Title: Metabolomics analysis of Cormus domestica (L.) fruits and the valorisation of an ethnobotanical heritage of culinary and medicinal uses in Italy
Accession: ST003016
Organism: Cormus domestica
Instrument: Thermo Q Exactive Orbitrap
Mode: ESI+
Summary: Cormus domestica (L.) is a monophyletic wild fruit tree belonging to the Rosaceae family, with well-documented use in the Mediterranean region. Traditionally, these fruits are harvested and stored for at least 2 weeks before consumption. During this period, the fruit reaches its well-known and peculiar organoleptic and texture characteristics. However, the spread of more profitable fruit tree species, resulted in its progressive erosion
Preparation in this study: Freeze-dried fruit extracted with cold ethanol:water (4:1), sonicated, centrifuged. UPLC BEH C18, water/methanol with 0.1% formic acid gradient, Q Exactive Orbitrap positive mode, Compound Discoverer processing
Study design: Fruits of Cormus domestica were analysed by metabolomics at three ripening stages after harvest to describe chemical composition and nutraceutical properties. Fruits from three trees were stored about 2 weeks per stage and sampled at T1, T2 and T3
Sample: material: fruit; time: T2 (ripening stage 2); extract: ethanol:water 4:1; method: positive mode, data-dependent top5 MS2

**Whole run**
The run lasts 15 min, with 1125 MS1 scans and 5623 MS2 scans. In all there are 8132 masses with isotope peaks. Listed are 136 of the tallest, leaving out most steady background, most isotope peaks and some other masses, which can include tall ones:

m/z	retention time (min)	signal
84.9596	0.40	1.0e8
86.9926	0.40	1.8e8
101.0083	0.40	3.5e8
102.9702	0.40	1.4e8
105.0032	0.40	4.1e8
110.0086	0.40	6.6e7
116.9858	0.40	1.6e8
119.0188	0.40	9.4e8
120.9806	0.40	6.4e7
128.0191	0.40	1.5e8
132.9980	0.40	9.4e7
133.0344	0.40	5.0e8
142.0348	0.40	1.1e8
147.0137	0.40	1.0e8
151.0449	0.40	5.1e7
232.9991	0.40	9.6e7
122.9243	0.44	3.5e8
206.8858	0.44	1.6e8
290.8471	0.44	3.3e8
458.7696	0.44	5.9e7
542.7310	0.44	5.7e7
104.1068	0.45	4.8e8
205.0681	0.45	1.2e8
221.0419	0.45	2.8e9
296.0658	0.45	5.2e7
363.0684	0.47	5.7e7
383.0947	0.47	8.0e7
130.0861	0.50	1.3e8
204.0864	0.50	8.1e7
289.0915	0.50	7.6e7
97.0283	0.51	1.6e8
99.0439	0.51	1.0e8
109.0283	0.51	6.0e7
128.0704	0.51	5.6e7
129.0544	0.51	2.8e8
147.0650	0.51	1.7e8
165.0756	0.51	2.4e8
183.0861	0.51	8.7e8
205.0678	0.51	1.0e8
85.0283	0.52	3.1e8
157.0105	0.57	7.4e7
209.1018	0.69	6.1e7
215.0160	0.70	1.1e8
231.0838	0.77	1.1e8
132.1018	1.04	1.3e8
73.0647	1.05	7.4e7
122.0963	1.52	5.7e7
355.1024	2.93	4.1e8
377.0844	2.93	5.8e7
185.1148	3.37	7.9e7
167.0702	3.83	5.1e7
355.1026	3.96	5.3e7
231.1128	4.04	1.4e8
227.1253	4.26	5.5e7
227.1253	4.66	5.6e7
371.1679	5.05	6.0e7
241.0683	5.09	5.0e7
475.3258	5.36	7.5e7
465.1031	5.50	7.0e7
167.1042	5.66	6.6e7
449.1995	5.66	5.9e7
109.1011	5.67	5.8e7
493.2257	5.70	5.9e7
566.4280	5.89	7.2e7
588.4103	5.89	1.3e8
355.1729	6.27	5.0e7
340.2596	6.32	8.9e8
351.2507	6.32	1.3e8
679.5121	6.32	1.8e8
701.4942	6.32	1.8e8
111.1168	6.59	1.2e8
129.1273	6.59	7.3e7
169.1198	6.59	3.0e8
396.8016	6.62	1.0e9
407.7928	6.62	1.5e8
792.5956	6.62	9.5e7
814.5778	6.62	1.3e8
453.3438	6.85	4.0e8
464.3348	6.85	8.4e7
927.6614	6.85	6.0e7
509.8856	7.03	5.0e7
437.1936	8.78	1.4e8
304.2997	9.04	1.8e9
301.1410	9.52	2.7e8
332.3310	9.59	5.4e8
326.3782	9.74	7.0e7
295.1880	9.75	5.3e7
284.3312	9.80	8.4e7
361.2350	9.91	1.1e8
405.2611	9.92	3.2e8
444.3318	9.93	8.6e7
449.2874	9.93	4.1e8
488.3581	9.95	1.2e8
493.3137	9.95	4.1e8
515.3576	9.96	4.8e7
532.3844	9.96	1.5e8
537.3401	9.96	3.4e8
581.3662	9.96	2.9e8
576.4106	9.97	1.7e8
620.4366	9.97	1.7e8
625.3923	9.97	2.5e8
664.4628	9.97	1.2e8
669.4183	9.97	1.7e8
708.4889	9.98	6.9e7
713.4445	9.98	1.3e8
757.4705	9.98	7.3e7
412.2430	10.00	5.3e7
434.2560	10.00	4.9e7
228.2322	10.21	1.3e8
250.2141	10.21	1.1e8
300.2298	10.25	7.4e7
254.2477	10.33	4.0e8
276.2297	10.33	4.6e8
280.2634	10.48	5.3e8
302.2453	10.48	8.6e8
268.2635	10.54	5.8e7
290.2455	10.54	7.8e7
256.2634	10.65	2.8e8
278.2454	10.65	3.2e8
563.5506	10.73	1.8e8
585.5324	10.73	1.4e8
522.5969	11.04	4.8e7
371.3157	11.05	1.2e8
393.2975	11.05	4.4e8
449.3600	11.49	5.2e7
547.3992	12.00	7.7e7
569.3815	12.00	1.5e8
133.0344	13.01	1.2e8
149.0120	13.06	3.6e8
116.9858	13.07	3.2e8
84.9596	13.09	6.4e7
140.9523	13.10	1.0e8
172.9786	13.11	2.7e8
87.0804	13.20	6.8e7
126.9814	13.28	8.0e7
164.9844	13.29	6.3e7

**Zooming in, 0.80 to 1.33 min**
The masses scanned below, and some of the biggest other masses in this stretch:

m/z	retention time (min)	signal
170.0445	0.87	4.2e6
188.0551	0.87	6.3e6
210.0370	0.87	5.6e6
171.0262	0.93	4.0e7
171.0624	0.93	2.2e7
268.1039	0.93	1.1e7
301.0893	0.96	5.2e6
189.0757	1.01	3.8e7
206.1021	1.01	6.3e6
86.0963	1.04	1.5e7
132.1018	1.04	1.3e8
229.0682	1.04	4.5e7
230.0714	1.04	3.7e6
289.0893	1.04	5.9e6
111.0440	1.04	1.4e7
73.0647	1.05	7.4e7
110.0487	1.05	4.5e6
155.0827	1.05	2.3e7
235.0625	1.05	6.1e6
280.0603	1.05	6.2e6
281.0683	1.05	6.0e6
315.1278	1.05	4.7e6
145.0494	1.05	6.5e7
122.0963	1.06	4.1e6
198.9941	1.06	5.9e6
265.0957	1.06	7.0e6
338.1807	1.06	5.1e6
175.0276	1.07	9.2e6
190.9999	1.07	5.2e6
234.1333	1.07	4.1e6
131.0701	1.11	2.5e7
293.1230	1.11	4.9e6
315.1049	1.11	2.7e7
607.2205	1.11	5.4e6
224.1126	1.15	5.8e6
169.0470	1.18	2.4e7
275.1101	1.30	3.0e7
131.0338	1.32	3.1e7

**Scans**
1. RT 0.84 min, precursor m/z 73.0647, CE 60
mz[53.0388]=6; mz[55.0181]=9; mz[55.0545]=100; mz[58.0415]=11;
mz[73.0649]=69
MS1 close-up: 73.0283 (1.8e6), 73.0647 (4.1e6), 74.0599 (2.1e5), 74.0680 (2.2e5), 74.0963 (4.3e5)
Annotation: Likely formula C4H8O ([M+H]+, ion C4H9O+).
Peaks: 55.0545 C4H7+ loss of H2O; 73.0649 C4H9O+ (precursor)
Ranked candidates for C4H8O [M+H]+: Butanone, CCC(C)=O (0.29); 2-methylpropanal, CC(C)C=O (0.11); none of these (0.60)

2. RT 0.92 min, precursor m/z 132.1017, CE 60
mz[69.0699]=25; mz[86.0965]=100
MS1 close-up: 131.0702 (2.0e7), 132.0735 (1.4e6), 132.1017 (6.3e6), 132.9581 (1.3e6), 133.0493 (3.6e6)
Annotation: [M+H]+ of C6H13NO2; a weak lead is Isoleucine, CCC(C)C(N)C(=O)O or something close to it. Likely class: Carboxylic acids and derivatives.
Peaks: 69.0699 C5H9+ loss of CH5NO2; 86.0965 C5H12N+ loss of CH2O2

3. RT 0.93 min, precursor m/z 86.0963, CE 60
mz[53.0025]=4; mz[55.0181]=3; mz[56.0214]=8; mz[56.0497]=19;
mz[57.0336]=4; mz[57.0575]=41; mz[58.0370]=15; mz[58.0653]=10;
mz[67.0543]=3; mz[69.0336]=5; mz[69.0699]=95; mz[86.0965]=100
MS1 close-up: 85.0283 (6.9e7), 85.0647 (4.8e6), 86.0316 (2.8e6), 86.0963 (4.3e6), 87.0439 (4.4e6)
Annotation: Comes out with scan 2, which has this ion among its fragments, so it may be a piece broken off in the ion source. Without that clue: Ion formula C5H12N+; adduct and structure open. May be an in-source fragment.
Peaks: 56.0497 C3H6N+ loss of C2H6; 58.0653 C3H8N+ loss of C2H4; 69.0699 C5H9+ loss of NH3; 86.0965 C5H12N+ (precursor)

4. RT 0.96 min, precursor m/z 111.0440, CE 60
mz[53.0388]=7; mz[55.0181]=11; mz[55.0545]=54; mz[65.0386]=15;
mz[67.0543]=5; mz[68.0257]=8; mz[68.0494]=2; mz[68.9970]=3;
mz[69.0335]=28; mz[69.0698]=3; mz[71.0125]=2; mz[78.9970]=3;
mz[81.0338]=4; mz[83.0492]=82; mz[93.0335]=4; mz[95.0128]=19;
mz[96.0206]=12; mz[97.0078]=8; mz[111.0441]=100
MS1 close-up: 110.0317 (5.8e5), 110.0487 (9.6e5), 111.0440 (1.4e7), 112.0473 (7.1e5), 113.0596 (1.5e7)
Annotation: Ion formula C6H7O2+; adduct and structure open.
Peaks: 53.0388 C4H5+ loss of C2H2O2; 55.0181 C3H3O+ loss of C3H4O; 55.0545 C4H7+ loss of C2O2; 65.0386 C5H5+ loss of CH2O2; 67.0543 C5H7+ loss of CO2; 69.0335 C4H5O+ loss of C2H2O; 81.0338 C5H5O+ loss of CH2O; 83.0492 C5H7O+ loss of CO; 93.0335 C6H5O+ loss of H2O; 95.0128 C5H3O2+ loss of CH4; 96.0206 C5H4O2+•; 111.0441 C6H7O2+ (precursor)

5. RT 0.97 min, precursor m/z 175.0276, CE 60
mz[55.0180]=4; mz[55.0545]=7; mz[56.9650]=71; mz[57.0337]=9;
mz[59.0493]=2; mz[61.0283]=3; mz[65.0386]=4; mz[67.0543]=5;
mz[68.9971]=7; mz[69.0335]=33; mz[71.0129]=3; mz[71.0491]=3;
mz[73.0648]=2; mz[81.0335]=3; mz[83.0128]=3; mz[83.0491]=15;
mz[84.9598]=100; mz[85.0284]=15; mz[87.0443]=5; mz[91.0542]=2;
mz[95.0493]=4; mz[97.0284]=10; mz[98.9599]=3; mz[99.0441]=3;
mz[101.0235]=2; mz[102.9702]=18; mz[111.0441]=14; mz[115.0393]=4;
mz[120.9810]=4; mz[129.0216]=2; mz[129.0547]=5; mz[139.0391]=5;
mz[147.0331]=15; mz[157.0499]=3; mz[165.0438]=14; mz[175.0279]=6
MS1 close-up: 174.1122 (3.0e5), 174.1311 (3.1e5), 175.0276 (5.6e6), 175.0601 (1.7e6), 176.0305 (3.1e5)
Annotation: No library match. No confident formula. Mass differences fit CO to 147.0331. Low-mass fragments fit 111.0441 C6H7O2+, 97.0284 C5H5O2+, 87.0443 C4H7O2+, 85.0284 C4H5O2+, 83.0491 C5H7O+, 69.0335 C4H5O+, 57.0337 C3H5O+, 55.0545 C4H7+.

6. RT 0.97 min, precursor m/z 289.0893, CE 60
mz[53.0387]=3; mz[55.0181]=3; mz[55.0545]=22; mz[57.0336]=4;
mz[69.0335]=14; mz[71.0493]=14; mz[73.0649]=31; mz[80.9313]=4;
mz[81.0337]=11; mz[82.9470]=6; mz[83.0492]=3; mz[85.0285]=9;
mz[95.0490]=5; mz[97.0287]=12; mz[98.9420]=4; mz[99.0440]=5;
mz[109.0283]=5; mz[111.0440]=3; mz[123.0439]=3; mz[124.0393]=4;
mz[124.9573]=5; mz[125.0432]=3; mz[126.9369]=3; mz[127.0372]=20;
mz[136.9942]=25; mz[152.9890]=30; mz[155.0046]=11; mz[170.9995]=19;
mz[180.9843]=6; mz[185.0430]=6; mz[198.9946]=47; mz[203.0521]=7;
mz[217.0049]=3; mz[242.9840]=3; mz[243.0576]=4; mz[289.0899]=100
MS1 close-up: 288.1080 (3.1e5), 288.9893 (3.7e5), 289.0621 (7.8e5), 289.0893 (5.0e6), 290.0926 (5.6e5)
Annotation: Likely formula C10H18O8 ([M+Na]+, ion C10H18NaO8+). A better scan would help confirm this.
Peaks: 53.0387 C4H5+; 55.0181 C3H3O+; 55.0545 C4H7+; 57.0336 C3H5O+; 69.0335 C4H5O+; 71.0493 C4H7O+; 73.0649 C4H9O+; 81.0337 C5H5O+; 83.0492 C5H7O+; 85.0285 C4H5O2+; 95.0490 C6H7O+; 97.0287 C5H5O2+; 99.0440 C5H7O2+; 109.0283 C6H5O2+; 111.0440 C6H7O2+; 123.0439 C7H7O2+; 127.0372 C4H8NaO3+; 185.0430 C6H10NaO5+; 203.0521 C6H12NaO6+ loss of C4H6O2; 289.0899 C10H18NaO8+ (precursor)

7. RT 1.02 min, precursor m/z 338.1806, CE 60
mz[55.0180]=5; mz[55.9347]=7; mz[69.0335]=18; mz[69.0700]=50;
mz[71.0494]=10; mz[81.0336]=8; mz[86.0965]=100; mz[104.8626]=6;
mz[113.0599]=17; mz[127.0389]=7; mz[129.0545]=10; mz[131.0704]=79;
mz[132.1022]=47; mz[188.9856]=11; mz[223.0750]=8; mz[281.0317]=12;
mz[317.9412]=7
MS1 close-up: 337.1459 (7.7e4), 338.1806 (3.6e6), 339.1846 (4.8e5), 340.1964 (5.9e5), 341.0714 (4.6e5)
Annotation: Tentative composition C14H28NO8+.
Peaks: 55.0180 C3H3O+; 69.0335 C4H5O+; 69.0700 C5H9+; 71.0494 C4H7O+; 81.0336 C5H5O+; 86.0965 C5H12N+; 113.0599 C6H9O2+; 127.0389 C6H7O3+; 129.0545 C6H9O3+; 131.0704 C6H11O3+; 132.1022 C6H14NO2+

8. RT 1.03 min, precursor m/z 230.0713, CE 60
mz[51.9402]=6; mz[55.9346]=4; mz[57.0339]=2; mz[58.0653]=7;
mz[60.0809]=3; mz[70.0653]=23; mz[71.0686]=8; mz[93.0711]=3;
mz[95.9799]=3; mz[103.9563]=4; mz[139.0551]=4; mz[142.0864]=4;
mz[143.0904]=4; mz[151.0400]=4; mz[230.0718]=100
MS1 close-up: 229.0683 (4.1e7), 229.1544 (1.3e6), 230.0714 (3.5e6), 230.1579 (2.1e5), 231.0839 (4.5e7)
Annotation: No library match. No confident formula. Low-mass fragments fit 60.0809 C3H10N+, 58.0653 C3H8N+, 57.0339 C3H5O+.

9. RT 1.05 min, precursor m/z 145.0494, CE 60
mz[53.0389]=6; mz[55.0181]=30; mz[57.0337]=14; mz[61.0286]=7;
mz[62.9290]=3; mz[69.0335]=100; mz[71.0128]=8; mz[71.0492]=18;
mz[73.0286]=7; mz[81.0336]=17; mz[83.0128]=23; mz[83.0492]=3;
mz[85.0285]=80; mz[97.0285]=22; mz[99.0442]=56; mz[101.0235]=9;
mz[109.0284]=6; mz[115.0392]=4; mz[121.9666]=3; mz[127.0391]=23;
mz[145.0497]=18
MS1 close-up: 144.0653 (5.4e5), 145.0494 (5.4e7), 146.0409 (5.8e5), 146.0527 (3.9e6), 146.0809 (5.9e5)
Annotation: Ion formula C6H9O4+; adduct and structure open.
Peaks: 53.0389 C4H5+ loss of C2H4O4; 55.0181 C3H3O+ loss of C3H6O3; 57.0337 C3H5O+ loss of C3H4O3; 61.0286 C2H5O2+ loss of C4H4O2; 69.0335 C4H5O+ loss of C2H4O3; 71.0128 C3H3O2+ loss of C3H6O2; 71.0492 C4H7O+ loss of C2H2O3; 73.0286 C3H5O2+ loss of C3H4O2; 81.0336 C5H5O+ loss of CH2O2 + H2O; 83.0128 C4H3O2+ loss of C2H6O2; 85.0285 C4H5O2+ loss of C2H4O2; 97.0285 C5H5O2+ loss of CH4O2; 99.0442 C5H7O2+ loss of CH2O2; 101.0235 C4H5O3+ loss of C2H4O; 109.0284 C6H5O2+ loss of 2 H2O; 115.0392 C5H7O3+ loss of CH2O; 127.0391 C6H7O3+ loss of H2O; 145.0497 C6H9O4+ (precursor)

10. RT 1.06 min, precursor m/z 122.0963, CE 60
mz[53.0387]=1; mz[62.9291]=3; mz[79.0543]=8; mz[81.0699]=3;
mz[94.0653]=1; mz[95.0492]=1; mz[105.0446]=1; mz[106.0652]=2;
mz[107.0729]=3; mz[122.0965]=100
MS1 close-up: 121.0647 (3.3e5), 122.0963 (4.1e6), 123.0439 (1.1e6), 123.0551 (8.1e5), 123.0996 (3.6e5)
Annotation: Ion formula C8H12N+; adduct and structure open. Likely class: Pyridines and derivatives.
Peaks: 53.0387 C4H5+ loss of C4H7N; 79.0543 C6H7+ loss of C2H5N; 81.0699 C6H9+ loss of C2H3N; 94.0653 C6H8N+ loss of C2H4; 106.0652 C7H8N+ loss of CH4; 107.0729 C7H9N+•; 122.0965 C8H12N+ (precursor)

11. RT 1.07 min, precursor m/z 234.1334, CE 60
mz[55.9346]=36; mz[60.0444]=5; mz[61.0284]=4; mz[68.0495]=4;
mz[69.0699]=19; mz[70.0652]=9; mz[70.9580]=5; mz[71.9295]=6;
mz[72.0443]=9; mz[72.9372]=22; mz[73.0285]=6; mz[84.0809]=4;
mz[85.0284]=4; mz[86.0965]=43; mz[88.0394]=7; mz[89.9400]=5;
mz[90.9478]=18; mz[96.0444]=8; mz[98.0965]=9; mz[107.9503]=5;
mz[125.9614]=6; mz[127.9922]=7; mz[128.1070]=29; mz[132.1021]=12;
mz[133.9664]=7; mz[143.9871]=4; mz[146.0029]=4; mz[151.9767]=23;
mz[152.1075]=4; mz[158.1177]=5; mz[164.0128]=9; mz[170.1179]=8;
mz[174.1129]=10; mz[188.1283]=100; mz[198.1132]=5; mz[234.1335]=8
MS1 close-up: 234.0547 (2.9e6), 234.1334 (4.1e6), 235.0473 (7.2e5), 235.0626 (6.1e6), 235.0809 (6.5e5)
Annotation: Likely formula C10H19NO5 ([M+H]+, ion C10H20NO5+).
Peaks: 60.0444 C2H6NO+; 68.0495 C4H6N+; 69.0699 C5H9+; 70.0652 C4H8N+; 72.0443 C3H6NO+; 73.0285 C3H5O2+; 84.0809 C5H10N+; 86.0965 C5H12N+; 88.0394 C3H6NO2+; 96.0444 C5H6NO+; 98.0965 C6H12N+; 128.1070 C7H14NO+; 132.1021 C6H14NO2+; 152.1075 C9H14NO+; 158.1177 C8H16NO2+ loss of C2H4O3; 170.1179 C9H16NO2+ loss of CH2O2 + H2O; 174.1129 C8H16NO3+ loss of C2H4O2; 188.1283 C9H18NO3+ loss of CH2O2; 198.1132 C10H16NO3+ loss of 2 H2O; 234.1335 C10H20NO5+ (precursor)
Ranked candidates for C10H19NO5 [M+H]+: CC(C)CC(NCC(O)CC(=O)O)C(=O)O (in silico) (0.16); none of these (0.84)

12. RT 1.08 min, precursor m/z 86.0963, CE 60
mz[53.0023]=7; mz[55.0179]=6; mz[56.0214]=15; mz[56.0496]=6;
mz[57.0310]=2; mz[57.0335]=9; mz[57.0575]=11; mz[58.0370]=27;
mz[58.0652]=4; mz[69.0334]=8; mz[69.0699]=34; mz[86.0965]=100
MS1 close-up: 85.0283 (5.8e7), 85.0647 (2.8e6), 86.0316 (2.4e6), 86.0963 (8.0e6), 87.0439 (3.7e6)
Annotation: Comes out with scan 2, whose fragments include this mass, so it may be a piece broken off in the ion source. From this scan alone: Ion formula C5H12N+; adduct and structure open. May be an in-source fragment.

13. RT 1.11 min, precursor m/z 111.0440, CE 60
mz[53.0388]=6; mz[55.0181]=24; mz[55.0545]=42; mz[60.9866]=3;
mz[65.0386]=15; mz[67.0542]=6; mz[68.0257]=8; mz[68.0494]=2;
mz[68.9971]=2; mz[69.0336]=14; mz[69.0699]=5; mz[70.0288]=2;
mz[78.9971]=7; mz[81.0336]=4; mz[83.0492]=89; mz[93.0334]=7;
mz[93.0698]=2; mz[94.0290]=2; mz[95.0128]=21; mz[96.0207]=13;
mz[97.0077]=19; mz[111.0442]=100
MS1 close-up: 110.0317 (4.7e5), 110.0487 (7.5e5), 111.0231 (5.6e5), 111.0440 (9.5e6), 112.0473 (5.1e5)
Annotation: Ion formula C6H7O2+; adduct and structure open.
Peaks: 53.0388 C4H5+ loss of C2H2O2; 55.0181 C3H3O+ loss of C3H4O; 55.0545 C4H7+ loss of C2O2; 65.0386 C5H5+ loss of CH2O2; 67.0542 C5H7+ loss of CO2; 69.0336 C4H5O+ loss of C2H2O; 81.0336 C5H5O+ loss of CH2O; 83.0492 C5H7O+ loss of CO; 93.0334 C6H5O+ loss of H2O; 95.0128 C5H3O2+ loss of CH4; 96.0207 C5H4O2+•; 111.0442 C6H7O2+ (precursor)

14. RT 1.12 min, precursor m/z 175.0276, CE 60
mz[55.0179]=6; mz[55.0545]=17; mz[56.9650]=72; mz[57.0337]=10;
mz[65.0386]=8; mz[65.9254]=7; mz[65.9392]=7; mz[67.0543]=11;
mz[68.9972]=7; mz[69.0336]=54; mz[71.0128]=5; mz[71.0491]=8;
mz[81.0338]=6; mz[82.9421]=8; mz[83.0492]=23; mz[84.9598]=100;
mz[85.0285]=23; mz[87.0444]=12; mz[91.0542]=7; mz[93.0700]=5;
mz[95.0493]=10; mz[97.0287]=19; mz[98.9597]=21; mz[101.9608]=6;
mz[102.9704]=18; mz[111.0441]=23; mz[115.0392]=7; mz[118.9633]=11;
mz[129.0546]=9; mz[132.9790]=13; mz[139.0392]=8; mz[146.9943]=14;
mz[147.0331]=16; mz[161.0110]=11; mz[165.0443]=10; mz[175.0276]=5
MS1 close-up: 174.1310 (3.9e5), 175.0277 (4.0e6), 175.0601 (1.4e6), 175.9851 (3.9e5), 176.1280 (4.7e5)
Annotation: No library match. No confident formula. Mass differences fit CO to 147.0331. Low-mass fragments fit 111.0441 C6H7O2+, 97.0287 C5H5O2+, 95.0493 C6H7O+, 87.0444 C4H7O2+, 85.0285 C4H5O2+, 83.0492 C5H7O+, 81.0338 C5H5O+, 71.0491 C4H7O+, 71.0128 C3H3O2+, 69.0336 C4H5O+, 67.0543 C5H7+, 65.0386 C5H5+, 57.0337 C3H5O+, 55.0545 C4H7+, 55.0179 C3H3O+.

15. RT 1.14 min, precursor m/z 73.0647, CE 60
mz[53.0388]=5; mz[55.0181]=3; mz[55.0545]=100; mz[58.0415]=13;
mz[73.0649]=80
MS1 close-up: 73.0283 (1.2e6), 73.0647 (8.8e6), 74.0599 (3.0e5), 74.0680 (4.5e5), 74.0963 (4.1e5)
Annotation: Likely formula C4H8O ([M+H]+, ion C4H9O+). Likely class: Organooxygen compounds.
Peaks: 55.0545 C4H7+ loss of H2O; 73.0649 C4H9O+ (precursor)
Ranked candidates for C4H8O [M+H]+: Butanone, CCC(C)=O (0.29); 2-methylpropanal, CC(C)C=O (0.11); none of these (0.60)

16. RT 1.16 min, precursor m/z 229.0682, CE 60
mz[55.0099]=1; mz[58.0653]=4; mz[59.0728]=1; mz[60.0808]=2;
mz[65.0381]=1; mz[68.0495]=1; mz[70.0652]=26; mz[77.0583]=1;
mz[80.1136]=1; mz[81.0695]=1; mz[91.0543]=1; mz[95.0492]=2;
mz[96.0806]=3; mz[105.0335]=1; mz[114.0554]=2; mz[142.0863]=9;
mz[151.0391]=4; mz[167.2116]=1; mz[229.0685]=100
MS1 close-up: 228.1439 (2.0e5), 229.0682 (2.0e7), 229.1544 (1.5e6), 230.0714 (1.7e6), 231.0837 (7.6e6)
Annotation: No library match. No confident formula. Low-mass fragments fit 70.0652 C4H8N+, 68.0495 C4H6N+, 58.0653 C3H8N+.

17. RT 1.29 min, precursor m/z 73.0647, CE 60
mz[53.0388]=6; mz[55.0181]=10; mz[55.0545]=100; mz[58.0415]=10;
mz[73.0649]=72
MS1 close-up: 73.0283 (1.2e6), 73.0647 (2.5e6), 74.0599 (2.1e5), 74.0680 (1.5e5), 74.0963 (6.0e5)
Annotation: Likely formula C4H8O ([M+H]+, ion C4H9O+).
Peaks: 55.0545 C4H7+ loss of H2O; 73.0649 C4H9O+ (precursor)
Ranked candidates for C4H8O [M+H]+: Butanone, CCC(C)=O (0.29); 2-methylpropanal, CC(C)C=O (0.11); none of these (0.60)

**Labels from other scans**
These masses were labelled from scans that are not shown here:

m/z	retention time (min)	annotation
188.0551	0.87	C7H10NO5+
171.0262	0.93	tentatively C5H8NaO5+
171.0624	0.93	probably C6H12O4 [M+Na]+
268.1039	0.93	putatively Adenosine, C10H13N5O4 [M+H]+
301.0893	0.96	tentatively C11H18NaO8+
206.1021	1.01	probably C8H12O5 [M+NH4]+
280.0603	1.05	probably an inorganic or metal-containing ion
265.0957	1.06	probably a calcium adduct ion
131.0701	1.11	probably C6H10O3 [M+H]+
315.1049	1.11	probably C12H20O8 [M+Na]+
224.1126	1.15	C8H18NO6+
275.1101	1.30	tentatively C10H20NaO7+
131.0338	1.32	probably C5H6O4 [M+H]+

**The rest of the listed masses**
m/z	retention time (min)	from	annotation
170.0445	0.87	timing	probably [M+H-H2O]+ of the molecule that gives 188.0551 (C7H9NO5)
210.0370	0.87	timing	probably [M+Na]+ of the molecule that gives 188.0551 (C7H9NO5)
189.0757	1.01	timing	probably [M+H]+ of the molecule that gives 206.1021 (C8H12O5)
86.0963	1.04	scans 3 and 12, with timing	C5H12N+, probably an in-source fragment of the molecule that gives 132.1018 (tentatively Isoleucine or an isomer)
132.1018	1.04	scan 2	tentatively Isoleucine or an isomer, C6H13NO2 [M+H]+
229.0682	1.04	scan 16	unknown
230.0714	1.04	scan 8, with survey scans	probably an isotope peak of 229.0682
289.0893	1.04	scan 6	probably C10H18O8 [M+Na]+
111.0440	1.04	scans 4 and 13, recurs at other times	C6H7O2+ (perhaps background, or a peak's tail)
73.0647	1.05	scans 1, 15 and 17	probably C4H8O [M+H]+
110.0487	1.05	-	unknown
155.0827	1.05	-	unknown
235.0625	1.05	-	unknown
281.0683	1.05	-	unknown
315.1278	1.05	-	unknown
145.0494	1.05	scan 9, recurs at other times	C6H9O4+ (perhaps background, or a peak's tail)
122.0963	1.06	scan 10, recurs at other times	C8H12N+ (perhaps background, or a peak's tail)
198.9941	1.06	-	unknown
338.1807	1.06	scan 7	tentatively C14H28NO8+
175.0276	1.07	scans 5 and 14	unknown
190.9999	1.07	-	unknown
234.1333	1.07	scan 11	probably C10H19NO5 [M+H]+
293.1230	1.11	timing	probably [M+H]+ of the molecule that gives 315.1049 (C12H20O8)
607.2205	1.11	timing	probably [2M+Na]+ of the molecule that gives 315.1049 (C12H20O8)
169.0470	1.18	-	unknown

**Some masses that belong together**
- At 0.87 min, 3 masses probably come from one molecule, C7H9NO5: 188.0551 [M+H]+, 210.0370 [M+Na]+ and 170.0445 [M+H-H2O]+.
- At 1.01 min, 2 masses probably come from one molecule, C8H12O5: 206.1021 [M+NH4]+ and 189.0757 [M+H]+.
- At 1.04 min, 2 masses probably come from one molecule, tentatively Isoleucine or an isomer (C6H13NO2): 132.1018 [M+H]+ and 86.0963 fragment.
- At 1.11 min, 3 masses probably come from one molecule, C12H20O8: 315.1049 [M+Na]+, 293.1230 [M+H]+ and 607.2205 [2M+Na]+.